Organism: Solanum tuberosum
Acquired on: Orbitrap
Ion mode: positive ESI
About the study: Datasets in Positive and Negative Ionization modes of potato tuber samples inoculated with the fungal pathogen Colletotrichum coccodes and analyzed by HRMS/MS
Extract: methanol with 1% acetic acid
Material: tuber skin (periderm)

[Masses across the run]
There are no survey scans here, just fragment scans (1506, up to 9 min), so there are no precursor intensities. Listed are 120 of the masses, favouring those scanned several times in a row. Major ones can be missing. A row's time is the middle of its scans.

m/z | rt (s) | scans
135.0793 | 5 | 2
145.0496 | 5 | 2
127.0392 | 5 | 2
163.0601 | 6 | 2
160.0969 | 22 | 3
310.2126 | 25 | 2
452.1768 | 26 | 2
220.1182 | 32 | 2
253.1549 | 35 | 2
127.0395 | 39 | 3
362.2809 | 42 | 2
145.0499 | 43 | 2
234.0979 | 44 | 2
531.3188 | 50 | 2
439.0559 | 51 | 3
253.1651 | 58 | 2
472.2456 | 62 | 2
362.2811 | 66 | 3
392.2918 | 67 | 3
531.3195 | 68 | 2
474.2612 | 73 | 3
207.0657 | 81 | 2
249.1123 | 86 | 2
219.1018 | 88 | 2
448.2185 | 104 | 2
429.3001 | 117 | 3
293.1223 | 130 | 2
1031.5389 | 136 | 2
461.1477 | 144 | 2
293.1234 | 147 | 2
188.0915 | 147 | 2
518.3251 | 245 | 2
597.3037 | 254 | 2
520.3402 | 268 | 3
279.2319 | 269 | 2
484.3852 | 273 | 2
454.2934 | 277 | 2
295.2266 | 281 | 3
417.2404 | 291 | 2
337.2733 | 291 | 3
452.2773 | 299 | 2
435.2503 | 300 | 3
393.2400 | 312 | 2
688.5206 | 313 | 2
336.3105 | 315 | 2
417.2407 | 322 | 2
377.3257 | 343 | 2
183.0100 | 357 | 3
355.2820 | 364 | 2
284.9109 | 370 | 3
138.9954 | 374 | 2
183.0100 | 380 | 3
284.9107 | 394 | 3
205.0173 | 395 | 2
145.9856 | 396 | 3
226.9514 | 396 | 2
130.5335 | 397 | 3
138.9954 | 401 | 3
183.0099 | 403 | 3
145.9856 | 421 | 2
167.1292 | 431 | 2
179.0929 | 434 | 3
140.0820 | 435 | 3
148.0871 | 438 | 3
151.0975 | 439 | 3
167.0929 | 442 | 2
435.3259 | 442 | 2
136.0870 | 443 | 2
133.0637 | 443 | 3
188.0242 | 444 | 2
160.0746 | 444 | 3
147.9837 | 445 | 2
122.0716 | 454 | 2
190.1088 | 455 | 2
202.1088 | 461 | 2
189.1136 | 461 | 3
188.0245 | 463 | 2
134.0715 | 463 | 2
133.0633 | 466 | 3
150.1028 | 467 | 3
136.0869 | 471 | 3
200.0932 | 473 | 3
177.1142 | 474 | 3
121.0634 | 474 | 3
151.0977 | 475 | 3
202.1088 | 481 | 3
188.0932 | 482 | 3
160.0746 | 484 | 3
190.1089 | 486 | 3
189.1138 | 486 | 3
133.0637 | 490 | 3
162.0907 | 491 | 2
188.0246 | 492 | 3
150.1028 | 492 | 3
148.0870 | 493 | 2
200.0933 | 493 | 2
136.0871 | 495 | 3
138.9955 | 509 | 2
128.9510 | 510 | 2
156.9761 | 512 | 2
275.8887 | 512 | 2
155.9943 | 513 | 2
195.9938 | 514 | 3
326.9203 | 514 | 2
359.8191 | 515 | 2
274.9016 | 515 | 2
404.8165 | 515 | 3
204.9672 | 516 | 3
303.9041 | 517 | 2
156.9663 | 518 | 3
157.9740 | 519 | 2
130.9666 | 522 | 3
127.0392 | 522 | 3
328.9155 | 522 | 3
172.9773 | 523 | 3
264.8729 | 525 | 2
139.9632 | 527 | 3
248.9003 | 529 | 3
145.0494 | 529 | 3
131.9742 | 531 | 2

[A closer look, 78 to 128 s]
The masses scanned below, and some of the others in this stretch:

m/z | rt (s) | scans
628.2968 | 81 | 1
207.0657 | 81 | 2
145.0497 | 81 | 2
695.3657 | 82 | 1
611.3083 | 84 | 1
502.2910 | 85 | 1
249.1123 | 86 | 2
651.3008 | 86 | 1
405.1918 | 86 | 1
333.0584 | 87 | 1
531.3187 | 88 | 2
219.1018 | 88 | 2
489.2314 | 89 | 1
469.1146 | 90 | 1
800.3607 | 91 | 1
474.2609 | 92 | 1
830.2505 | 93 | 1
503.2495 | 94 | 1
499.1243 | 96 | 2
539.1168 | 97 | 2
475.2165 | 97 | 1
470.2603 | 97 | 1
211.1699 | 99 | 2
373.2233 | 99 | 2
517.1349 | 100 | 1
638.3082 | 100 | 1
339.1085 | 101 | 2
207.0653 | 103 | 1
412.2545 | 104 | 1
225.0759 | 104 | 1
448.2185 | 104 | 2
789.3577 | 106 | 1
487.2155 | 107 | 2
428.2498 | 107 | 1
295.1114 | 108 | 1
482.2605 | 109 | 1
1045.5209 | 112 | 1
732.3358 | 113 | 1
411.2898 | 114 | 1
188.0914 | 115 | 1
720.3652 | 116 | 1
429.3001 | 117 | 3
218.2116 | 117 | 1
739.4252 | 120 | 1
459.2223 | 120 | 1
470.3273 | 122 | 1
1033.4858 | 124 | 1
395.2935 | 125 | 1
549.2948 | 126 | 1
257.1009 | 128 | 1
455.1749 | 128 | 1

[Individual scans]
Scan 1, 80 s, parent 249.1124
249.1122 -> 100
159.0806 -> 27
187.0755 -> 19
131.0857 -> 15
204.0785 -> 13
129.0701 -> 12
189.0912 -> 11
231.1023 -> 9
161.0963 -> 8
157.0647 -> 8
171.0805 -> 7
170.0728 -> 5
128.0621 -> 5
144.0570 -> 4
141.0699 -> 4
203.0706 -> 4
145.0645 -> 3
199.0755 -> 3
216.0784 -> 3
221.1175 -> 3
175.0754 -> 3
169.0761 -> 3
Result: Composition C14H17O4+; not identified further.
Annotated peaks:
- 249.1122 = precursor
- 231.1023 = C14H15O3+
- 221.1175 = C13H17O3+
- 216.0784 = C13H12O3+•
- 204.0785 = C12H12O3+•
- 203.0706 = C12H11O3+
- 199.0755 = C13H11O2+
- 189.0912 = C12H13O2+
- 187.0755 = C12H11O2+
- 175.0754 = C11H11O2+
- 171.0805 = C12H11O+
- 170.0728 = C12H10O+•
- 161.0963 = C11H13O+
- 159.0806 = C11H11O+
- 157.0647 = C11H9O+
- 145.0645 = C10H9O+
- 144.0570 = C10H8O+•
- 141.0699 = C11H9+
- 131.0857 = C10H11+
- 129.0701 = C10H9+
- 128.0621 = C10H8+•

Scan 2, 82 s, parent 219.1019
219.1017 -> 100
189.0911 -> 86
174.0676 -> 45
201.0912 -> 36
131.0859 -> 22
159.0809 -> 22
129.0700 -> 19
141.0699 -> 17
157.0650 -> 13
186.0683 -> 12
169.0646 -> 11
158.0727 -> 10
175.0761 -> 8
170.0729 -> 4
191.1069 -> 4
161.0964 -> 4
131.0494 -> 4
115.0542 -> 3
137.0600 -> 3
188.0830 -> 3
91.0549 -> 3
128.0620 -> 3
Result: Composition C13H15O3+; not identified further.
Annotated peaks:
- 219.1017 = precursor
- 201.0912 = C13H13O2+
- 191.1069 = C12H15O2+
- 189.0911 = C12H13O2+
- 186.0683 = C12H10O2+•
- 175.0761 = C11H11O2+
- 174.0676 = C11H10O2+•
- 169.0646 = C12H9O+
- 161.0964 = C11H13O+
- 159.0809 = C11H11O+
- 158.0727 = C11H10O+•
- 157.0650 = C11H9O+
- 141.0699 = C11H9+
- 131.0859 = C10H11+
- 131.0494 = C9H7O+
- 129.0700 = C10H9+

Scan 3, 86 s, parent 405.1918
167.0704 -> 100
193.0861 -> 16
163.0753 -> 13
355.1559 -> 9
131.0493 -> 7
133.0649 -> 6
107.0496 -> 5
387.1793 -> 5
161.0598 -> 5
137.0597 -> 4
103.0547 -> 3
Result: Composition C22H29O7+; not identified further.
Annotated peaks:
- 387.1793 = C22H27O6+
- 355.1559 = C21H23O5+
- 193.0861 = C11H13O3+
- 167.0704 = C9H11O3+
- 163.0753 = C10H11O2+
- 161.0598 = C10H9O2+
- 137.0597 = C8H9O2+
- 133.0649 = C9H9O+
- 131.0493 = C9H7O+
- 107.0496 = C7H7O+

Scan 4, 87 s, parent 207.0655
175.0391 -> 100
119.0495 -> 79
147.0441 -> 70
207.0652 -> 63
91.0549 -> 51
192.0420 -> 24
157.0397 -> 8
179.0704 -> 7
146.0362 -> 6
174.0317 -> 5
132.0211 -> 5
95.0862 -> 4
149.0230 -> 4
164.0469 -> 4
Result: Composition C11H11O4+; not identified further. Likely class: Cinnamic acids and derivatives.
Annotated peaks:
- 207.0652 = precursor
- 192.0420 = C10H8O4+•
- 179.0704 = C10H11O3+
- 175.0391 = C10H7O3+
- 149.0230 = C8H5O3+
- 147.0441 = C9H7O2+
- 119.0495 = C8H7O+
- 91.0549 = C7H7+

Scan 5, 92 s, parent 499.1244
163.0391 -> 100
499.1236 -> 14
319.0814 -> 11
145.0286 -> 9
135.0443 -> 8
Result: Isochlorogenic acid A, C25H24O12, [M+H-H2O]+, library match (level 2). SMILES O=C(C=Cc1ccc(O)c(O)c1)OC1CC(O)(C(=O)O)CC(OC(=O)C=Cc2ccc(O)c(O)c2)C1O The isomer Cynarin (O=C(C=Cc1ccc(O)c(O)c1)OC1CC(OC(=O)C=Cc2ccc(O)c(O)c2)(C(=O)O)CC(O)C1O) fits about as well. Belongs to Organic oxygen compounds > Organooxygen compounds.
Annotated peaks:
- 499.1236 = precursor
- 319.0814 = C16H15O7+
- 163.0391 = C9H7O3+
- 145.0286 = C9H5O2+
- 135.0443 = C8H7O2+

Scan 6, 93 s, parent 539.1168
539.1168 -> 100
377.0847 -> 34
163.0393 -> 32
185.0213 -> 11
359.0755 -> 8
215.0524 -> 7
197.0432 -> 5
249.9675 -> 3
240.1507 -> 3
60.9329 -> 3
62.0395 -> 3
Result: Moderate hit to Isochlorogenic acid A, C1C(OC(=O)C=Cc2ccc(O)c(O)c2)C(O)C(OC(=O)C=Cc2ccc(O)c(O)c2)CC1(O)C(=O)O; C25H24O12 as [M+Na]+. The formula is firmer than the structure. Ambiguous: 3,4-di-O-caffeoylquinic acid (O=C(C=Cc1ccc(O)c(O)c1)OC1CC(O)(C(=O)O)CC(O)C1OC(=O)C=Cc1ccc(O)c(O)c1) fits too. Belongs to Organic oxygen compounds / Organooxygen compounds.
Annotated peaks:
- 539.1168 = precursor
- 377.0847 = C16H18NaO9+
- 215.0524 = C7H12NaO6+
- 197.0432 = C7H10NaO5+
- 185.0213 = C9H6NaO3+
- 163.0393 = C9H7O3+

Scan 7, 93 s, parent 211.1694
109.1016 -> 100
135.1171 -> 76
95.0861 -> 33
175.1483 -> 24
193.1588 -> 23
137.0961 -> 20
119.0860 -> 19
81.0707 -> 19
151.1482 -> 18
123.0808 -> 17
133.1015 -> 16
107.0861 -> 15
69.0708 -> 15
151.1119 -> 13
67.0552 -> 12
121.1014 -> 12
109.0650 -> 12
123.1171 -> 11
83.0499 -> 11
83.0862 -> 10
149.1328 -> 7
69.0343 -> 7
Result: Composition C13H23O2+; not identified further.
Annotated peaks:
- 193.1588 = C13H21O+
- 175.1483 = C13H19+
- 151.1482 = C11H19+
- 151.1119 = C10H15O+
- 149.1328 = C11H17+
- 137.0961 = C9H13O+
- 135.1171 = C10H15+
- 133.1015 = C10H13+
- 123.1171 = C9H15+
- 123.0808 = C8H11O+
- 121.1014 = C9H13+
- 109.1016 = C8H13+
- 109.0650 = C7H9O+
- 107.0861 = C8H11+
- 95.0861 = C7H11+
- 83.0862 = C6H11+
- 83.0499 = C5H7O+
- 81.0707 = C6H9+
- 69.0708 = C5H9+
- 69.0343 = C4H5O+
- 67.0552 = C5H7+

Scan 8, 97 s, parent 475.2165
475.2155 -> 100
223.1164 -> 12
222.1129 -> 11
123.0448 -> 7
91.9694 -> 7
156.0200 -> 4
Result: Composition C20H36NaO11+; not identified further. Another ion of the same compound would help confirm this.

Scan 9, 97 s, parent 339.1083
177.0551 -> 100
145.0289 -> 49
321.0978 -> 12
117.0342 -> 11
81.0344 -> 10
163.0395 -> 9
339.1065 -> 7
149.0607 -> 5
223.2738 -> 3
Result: Composition C16H19O8+; not identified further. Likely class: Cinnamic acids and derivatives.
Annotated peaks:
- 339.1065 = precursor
- 321.0978 = C16H17O7+
- 177.0551 = C10H9O3+
- 163.0395 = C9H7O3+
- 149.0607 = C9H9O2+
- 145.0289 = C9H5O2+
- 117.0342 = C8H5O+
- 81.0344 = C5H5O+

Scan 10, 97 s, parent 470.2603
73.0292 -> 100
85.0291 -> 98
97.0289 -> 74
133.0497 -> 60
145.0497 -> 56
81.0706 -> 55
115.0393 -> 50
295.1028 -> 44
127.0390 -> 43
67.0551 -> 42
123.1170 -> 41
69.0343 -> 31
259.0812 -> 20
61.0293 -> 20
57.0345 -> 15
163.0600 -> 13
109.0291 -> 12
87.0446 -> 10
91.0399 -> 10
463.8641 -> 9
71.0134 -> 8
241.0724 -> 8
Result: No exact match. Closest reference: 2-octoxy-6-[[(2S,3R,4S,5R)-3,4,5-trihydroxyoxan-2-yl]oxymethyl]oxane-3,4,5-triol, CCCCCCCCOC1OC(COC2OCC(O)C(O)C2O)C(O)C(O)C1O ([M+NH4]+ 442.2647), shifted by +27.9949 (+CO). Likely C20H36O11, observed as [M+NH4]+. The scaffold is a hypothesis.
Annotated peaks:
- 295.1028 = C11H19O9+
- 241.0724 = C11H13O6+
- 163.0600 = C6H11O5+
- 145.0497 = C6H9O4+
- 133.0497 = C5H9O4+
- 127.0390 = C6H7O3+
- 115.0393 = C5H7O3+
- 109.0291 = C6H5O2+
- 97.0289 = C5H5O2+
- 91.0399 = C3H7O3+
- 87.0446 = C4H7O2+
- 85.0291 = C4H5O2+
- 73.0292 = C3H5O2+
- 71.0134 = C3H3O2+
- 69.0343 = C4H5O+
- 61.0293 = C2H5O2+
- 57.0345 = C3H5O+

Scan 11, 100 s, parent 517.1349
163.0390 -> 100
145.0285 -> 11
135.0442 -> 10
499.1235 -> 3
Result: Appears at about the same time as scan 5, and the two masses fit one molecule, C25H24O12, as [M+H-H2O]+ there and [M+H]+ here. Isochlorogenic acid A, O=C(C=Cc1ccc(O)c(O)c1)OC1CC(O)(C(=O)O)CC(OC(=O)C=Cc2ccc(O)c(O)c2)C1O or a close isomer (C25H24O12, [M+H]+). Likely class: Organooxygen compounds.
Structure candidates for C25H24O12 [M+H]+, most likely first:
- 0.42 Isochlorogenic acid A, O=C(C=Cc1ccc(O)c(O)c1)OC1CC(O)(C(=O)O)CC(OC(=O)C=Cc2ccc(O)c(O)c2)C1O
- 0.17 3,4-di-O-caffeoylquinic acid, O=C(C=Cc1ccc(O)c(O)c1)OC1CC(O)(C(=O)O)CC(O)C1OC(=O)C=Cc1ccc(O)c(O)c1
- 0.13 Cynarin, O=C(C=Cc1ccc(O)c(O)c1)OC1CC(OC(=O)C=Cc2ccc(O)c(O)c2)(C(=O)O)CC(O)C1O
- 0.06 1,4-Dicaffeoylquinic acid, O=C(C=Cc1ccc(O)c(O)c1)OC1C(O)CC(OC(=O)C=Cc2ccc(O)c(O)c2)(C(=O)O)CC1O
- 0.22 something else
Annotated peaks:
- 163.0390 = C9H7O3+
- 145.0285 = C9H5O2+
- 135.0442 = C8H7O2+

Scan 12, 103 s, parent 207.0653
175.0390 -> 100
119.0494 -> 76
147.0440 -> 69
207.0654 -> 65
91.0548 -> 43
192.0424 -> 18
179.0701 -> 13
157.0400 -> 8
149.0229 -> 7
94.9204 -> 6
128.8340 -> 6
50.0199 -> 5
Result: Composition C11H11O4+; not identified further. Likely class: Cinnamic acids and derivatives.
Annotated peaks:
- 207.0654 = precursor
- 192.0424 = C10H8O4+•
- 179.0701 = C10H11O3+
- 175.0390 = C10H7O3+
- 149.0229 = C8H5O3+
- 147.0440 = C9H7O2+
- 119.0494 = C8H7O+
- 91.0548 = C7H7+

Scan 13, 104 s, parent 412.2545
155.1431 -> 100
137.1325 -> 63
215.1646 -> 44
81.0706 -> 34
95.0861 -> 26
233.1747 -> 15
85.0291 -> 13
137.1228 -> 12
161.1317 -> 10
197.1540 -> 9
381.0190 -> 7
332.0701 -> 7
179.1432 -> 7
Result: Likely formula C18H34O9 ([M+NH4]+, ion C18H38NO9+).
Structure candidates for C18H34O9 [M+NH4]+, most likely first:
- 0.13 CC(CCCCCCCC(O)CC(=O)O)OC1OC(CO)C(O)C(O)C1O (in silico)
- 0.05 CC(O)CCCCCCCC(CC(=O)O)OC1OC(CO)C(O)C(O)C1O (in silico)
- 0.82 something else
Annotated peaks:
- 233.1747 = C12H25O4+
- 215.1646 = C12H23O3+
- 197.1540 = C12H21O2+
- 179.1432 = C12H19O+
- 155.1431 = C10H19O+
- 137.1325 = C10H17+
- 95.0861 = C7H11+
- 85.0291 = C4H5O2+
- 81.0706 = C6H9+

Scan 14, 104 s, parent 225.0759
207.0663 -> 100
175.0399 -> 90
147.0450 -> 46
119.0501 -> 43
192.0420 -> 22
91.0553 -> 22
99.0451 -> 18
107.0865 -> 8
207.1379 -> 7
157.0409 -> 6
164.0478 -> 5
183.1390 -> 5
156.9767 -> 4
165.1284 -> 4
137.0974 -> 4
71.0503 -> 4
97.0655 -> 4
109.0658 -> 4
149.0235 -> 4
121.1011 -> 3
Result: Putatively Sinapic acid (C11H12O5, [M+H]+): COc1cc(C=CC(=O)O)cc(OC)c1O. Class: Phenylpropanoids and polyketides > Cinnamic acids and derivatives.
Annotated peaks:
- 207.0663 = C11H11O4+
- 192.0420 = C10H8O4+•
- 175.0399 = C10H7O3+
- 149.0235 = C8H5O3+
- 147.0450 = C9H7O2+ coumaroyl acylium
- 119.0501 = C8H7O+
- 91.0553 = C7H7+ benzyl/tropylium

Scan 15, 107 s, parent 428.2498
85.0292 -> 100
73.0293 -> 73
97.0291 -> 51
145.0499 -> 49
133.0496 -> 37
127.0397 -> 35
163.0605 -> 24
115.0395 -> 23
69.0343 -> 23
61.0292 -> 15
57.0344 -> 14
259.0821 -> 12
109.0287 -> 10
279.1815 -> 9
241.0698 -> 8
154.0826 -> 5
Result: Likely formula C18H34O10 ([M+NH4]+, ion C18H38NO10+). Likely class: Fatty Acyls.
Structure candidates for C18H34O10 [M+NH4]+, most likely first:
- 0.20 CCCCCCCOC1OC(COC2OCC(O)C(O)C2O)C(O)C(O)C1O (in silico)
- 0.80 something else
Annotated peaks:
- 279.1815 = C13H27O6+
- 163.0605 = C6H11O5+
- 145.0499 = C6H9O4+
- 133.0496 = C5H9O4+
- 127.0397 = C6H7O3+
- 115.0395 = C5H7O3+
- 109.0287 = C6H5O2+
- 97.0291 = C5H5O2+
- 85.0292 = C4H5O2+
- 73.0293 = C3H5O2+
- 69.0343 = C4H5O+
- 61.0292 = C2H5O2+
- 57.0344 = C3H5O+

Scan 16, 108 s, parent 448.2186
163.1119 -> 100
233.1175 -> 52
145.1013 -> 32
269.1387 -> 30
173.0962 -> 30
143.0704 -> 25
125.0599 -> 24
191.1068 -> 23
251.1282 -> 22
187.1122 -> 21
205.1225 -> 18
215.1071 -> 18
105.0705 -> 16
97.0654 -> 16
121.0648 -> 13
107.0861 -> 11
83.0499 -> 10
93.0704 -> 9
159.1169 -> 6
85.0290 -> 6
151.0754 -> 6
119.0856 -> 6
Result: Likely formula C20H30O10 ([M+NH4]+, ion C20H34NO10+).
Structure candidates for C20H30O10 [M+NH4]+, most likely first:
- 0.41 CC(C=CC(=O)O)=CC=CCC(OC1OC(CO)C(O)C(O)C1O)C(C)CC(=O)O
- 0.59 something else
Annotated peaks:
- 269.1387 = C14H21O5+
- 251.1282 = C14H19O4+
- 233.1175 = C14H17O3+
- 215.1071 = C14H15O2+
- 205.1225 = C13H17O2+
- 191.1068 = C12H15O2+
- 187.1122 = C13H15O+
- 173.0962 = C12H13O+
- 163.1119 = C11H15O+
- 159.1169 = C12H15+
- 151.0754 = C9H11O2+
- 145.1013 = C11H13+
- 143.0704 = C7H11O3+
- 125.0599 = C7H9O2+
- 121.0648 = C8H9O+
- 119.0856 = C9H11+
- 107.0861 = C8H11+
- 105.0705 = C8H9+
- 97.0654 = C6H9O+
- 93.0704 = C7H9+
- 85.0290 = C4H5O2+
- 83.0499 = C5H7O+

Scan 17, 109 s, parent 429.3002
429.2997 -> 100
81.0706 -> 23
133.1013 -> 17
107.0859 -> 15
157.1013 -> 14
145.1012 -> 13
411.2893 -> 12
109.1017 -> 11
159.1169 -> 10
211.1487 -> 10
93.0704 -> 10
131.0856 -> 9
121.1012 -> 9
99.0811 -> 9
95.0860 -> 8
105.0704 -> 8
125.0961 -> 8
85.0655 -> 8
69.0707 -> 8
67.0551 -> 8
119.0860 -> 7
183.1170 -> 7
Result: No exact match. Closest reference: Gitoxigenin, CC12CCC(O)CC1CCC1C2CCC2(C)C(C3=CC(=O)OC3)C(O)CC12O ([M+H-H2O]+ 373.2373), shifted by +56.0626 (+C4H8). Ion formula C27H41O4+. Treat the relationship as a lead only.
Annotated peaks:
- 429.2997 = precursor
- 411.2893 = C27H39O3+
- 211.1487 = C16H19+
- 183.1170 = C14H15+
- 159.1169 = C12H15+
- 157.1013 = C12H13+
- 145.1012 = C11H13+
- 133.1013 = C10H13+
- 131.0856 = C10H11+
- 121.1012 = C9H13+
- 119.0860 = C9H11+
- 109.1017 = C8H13+
- 107.0859 = C8H11+
- 105.0704 = C8H9+
- 95.0860 = C7H11+
- 93.0704 = C7H9+
- 81.0706 = C6H9+
- 67.0551 = C5H7+

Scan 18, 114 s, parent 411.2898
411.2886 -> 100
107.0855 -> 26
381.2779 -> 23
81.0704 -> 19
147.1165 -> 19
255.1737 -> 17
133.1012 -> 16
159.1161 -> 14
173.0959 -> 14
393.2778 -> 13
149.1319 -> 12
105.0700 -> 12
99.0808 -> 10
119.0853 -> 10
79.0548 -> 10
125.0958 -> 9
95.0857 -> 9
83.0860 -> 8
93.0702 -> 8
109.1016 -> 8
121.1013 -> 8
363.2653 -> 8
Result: Composition C27H39O3+; not identified further.
Annotated peaks:
- 411.2886 = precursor
- 393.2778 = C27H37O2+
- 381.2779 = C26H37O2+
- 255.1737 = C18H23O+
- 173.0959 = C12H13O+
- 149.1319 = C11H17+
- 147.1165 = C11H15+
- 133.1012 = C10H13+
- 125.0958 = C8H13O+
- 121.1013 = C9H13+
- 119.0853 = C9H11+
- 109.1016 = C8H13+
- 107.0855 = C8H11+
- 105.0700 = C8H9+
- 99.0808 = C6H11O+
- 95.0857 = C7H11+
- 93.0702 = C7H9+
- 83.0860 = C6H11+
- 81.0704 = C6H9+
- 79.0548 = C6H7+

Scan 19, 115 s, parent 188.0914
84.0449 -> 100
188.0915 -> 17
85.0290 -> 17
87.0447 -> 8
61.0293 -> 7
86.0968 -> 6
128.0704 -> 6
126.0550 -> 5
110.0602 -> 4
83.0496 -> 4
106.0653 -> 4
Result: Composition C8H14NO4+; not identified further.
Structure candidates for C8H15NO5 [M+H-H2O]+, most likely first:
- 0.44 2-(Acetylamino)-2,6-Dideoxy-Alpha-Galactopyranose, CC(=O)NC1C(O)OC(C)C(O)C1O
- 0.05 N-(3,4,5-trihydroxy-6-methyloxan-2-yl)acetamide, CC(=O)NC1OC(C)C(O)C(O)C1O
- 0.51 something else
Annotated peaks:
- 188.0915 = precursor
- 128.0704 = C6H10NO2+
- 126.0550 = C6H8NO2+
- 110.0602 = C6H8NO+
- 87.0447 = C4H7O2+
- 86.0968 = C5H12N+
- 85.0290 = C4H5O2+
- 84.0449 = C4H6NO+
- 61.0293 = C2H5O2+

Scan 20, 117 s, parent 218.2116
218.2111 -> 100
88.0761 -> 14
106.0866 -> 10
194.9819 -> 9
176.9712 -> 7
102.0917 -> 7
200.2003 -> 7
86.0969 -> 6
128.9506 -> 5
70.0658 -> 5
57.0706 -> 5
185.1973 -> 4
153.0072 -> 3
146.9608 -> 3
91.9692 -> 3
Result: Composition C12H28NO2+; not identified further. Likely class: Fatty Acyls.
Annotated peaks:
- 218.2111 = precursor
- 200.2003 = C12H26NO+
- 57.0706 = C4H9+

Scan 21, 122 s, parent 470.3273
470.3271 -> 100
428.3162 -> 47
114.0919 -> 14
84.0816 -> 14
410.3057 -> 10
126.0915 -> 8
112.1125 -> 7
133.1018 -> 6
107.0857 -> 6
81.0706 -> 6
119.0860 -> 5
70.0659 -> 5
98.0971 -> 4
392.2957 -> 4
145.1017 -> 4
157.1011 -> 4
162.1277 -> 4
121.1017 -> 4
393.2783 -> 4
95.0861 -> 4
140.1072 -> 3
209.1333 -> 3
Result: Composition C29H44NO4+; not identified further. Likely class: Steroids and steroid derivatives.
Annotated peaks:
- 470.3271 = precursor
- 428.3162 = C27H42NO3+
- 410.3057 = C27H40NO2+
- 393.2783 = C27H37O2+
- 392.2957 = C27H38NO+
- 209.1333 = C16H17+
- 162.1277 = C11H16N+
- 157.1011 = C12H13+
- 145.1017 = C11H13+
- 140.1072 = C8H14NO+
- 133.1018 = C10H13+
- 126.0915 = C7H12NO+
- 121.1017 = C9H13+
- 119.0860 = C9H11+
- 114.0919 = C6H12NO+
- 112.1125 = C7H14N+
- 107.0857 = C8H11+
- 98.0971 = C6H12N+
- 95.0861 = C7H11+
- 84.0816 = C5H10N+
- 81.0706 = C6H9+
- 70.0659 = C4H8N+

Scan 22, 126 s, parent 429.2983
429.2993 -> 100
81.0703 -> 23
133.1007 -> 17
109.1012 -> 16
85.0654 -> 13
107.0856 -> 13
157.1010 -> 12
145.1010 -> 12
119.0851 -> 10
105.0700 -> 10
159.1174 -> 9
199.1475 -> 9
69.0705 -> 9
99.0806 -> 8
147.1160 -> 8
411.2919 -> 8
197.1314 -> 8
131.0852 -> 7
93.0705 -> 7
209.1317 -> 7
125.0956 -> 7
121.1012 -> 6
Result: Composition C27H41O4+; not identified further.
Annotated peaks:
- 429.2993 = precursor
- 411.2919 = C27H39O3+
- 159.1174 = C12H15+
- 157.1010 = C12H13+
- 145.1010 = C11H13+
- 133.1007 = C10H13+
- 131.0852 = C10H11+
- 125.0956 = C8H13O+
- 121.1012 = C9H13+
- 119.0851 = C9H11+
- 109.1012 = C8H13+
- 107.0856 = C8H11+
- 105.0700 = C8H9+
- 99.0806 = C6H11O+
- 93.0705 = C7H9+
- 85.0654 = C5H9O+
- 81.0703 = C6H9+
- 69.0705 = C5H9+

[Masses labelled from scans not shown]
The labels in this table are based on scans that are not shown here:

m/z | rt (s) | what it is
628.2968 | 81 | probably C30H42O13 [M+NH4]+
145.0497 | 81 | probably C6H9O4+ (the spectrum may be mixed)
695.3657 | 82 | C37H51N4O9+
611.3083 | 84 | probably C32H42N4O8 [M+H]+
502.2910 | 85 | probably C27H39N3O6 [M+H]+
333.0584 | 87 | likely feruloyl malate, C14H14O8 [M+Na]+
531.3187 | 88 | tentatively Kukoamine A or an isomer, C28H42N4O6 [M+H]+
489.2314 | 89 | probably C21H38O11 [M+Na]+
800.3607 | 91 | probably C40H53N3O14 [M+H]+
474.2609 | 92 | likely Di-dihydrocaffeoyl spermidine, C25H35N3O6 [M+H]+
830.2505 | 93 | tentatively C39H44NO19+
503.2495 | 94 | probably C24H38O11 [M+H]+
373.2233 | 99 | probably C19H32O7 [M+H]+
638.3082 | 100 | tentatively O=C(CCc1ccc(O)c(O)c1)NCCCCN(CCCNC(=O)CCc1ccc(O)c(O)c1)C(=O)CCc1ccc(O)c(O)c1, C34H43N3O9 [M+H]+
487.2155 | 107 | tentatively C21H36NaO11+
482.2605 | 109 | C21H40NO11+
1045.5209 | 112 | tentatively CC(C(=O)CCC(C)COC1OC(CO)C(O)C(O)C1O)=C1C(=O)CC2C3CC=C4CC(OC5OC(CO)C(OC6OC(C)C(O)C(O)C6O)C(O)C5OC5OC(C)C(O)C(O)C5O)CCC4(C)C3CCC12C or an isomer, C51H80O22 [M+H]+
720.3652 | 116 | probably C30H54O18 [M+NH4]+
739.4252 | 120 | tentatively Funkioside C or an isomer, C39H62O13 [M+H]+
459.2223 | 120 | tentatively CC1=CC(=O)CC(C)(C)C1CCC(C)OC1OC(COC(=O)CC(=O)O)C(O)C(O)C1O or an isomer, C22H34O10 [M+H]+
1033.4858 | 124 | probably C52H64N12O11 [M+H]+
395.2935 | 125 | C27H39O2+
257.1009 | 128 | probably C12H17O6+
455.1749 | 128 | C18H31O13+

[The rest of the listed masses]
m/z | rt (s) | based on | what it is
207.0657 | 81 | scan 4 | C11H11O4+
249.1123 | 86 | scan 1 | C14H17O4+
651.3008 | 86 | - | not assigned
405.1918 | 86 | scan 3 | C22H29O7+
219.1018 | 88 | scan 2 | C13H15O3+
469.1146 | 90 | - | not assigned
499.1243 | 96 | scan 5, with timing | probably [M+H-H2O]+ of the molecule that gives 517.1349 (Isochlorogenic acid A or an isomer)
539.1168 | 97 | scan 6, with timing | probably [M+Na]+ of the molecule that gives 517.1349 (Isochlorogenic acid A or an isomer)
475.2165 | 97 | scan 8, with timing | probably [M+Na]+ of the molecule that gives 470.2603 (C20H36O11)
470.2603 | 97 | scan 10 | probably C20H36O11 [M+NH4]+
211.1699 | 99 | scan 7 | C13H23O2+
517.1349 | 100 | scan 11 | Isochlorogenic acid A or an isomer, C25H24O12 [M+H]+
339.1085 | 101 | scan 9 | C16H19O8+
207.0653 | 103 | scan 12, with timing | probably [M+H-H2O]+ of the molecule that gives 225.0759 (putatively Sinapic acid)
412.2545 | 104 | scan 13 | probably C18H34O9 [M+NH4]+
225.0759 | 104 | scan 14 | putatively Sinapic acid, C11H12O5 [M+H]+
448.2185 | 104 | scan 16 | probably C20H30O10 [M+NH4]+
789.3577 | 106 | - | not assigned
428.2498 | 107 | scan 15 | probably C18H34O10 [M+NH4]+
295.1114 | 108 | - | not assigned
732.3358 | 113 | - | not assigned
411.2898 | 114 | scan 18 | C27H39O3+
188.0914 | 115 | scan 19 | C8H14NO4+
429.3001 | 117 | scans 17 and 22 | C27H41O4+
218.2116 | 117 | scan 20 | C12H28NO2+
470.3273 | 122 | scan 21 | C29H44NO4+
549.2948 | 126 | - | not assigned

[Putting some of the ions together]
- At 97 s, 2 masses probably come from one molecule, C20H36O11: 470.2603 [M+NH4]+ and 475.2165 [M+Na]+.
- At 100 s, 3 masses probably come from one molecule, Isochlorogenic acid A or an isomer (C25H24O12): 517.1349 [M+H]+, 539.1168 [M+Na]+ and 499.1243 [M+H-H2O]+.
- At 104 s, 2 masses probably come from one molecule, putatively Sinapic acid (C11H12O5): 225.0759 [M+H]+ and 207.0653 [M+H-H2O]+.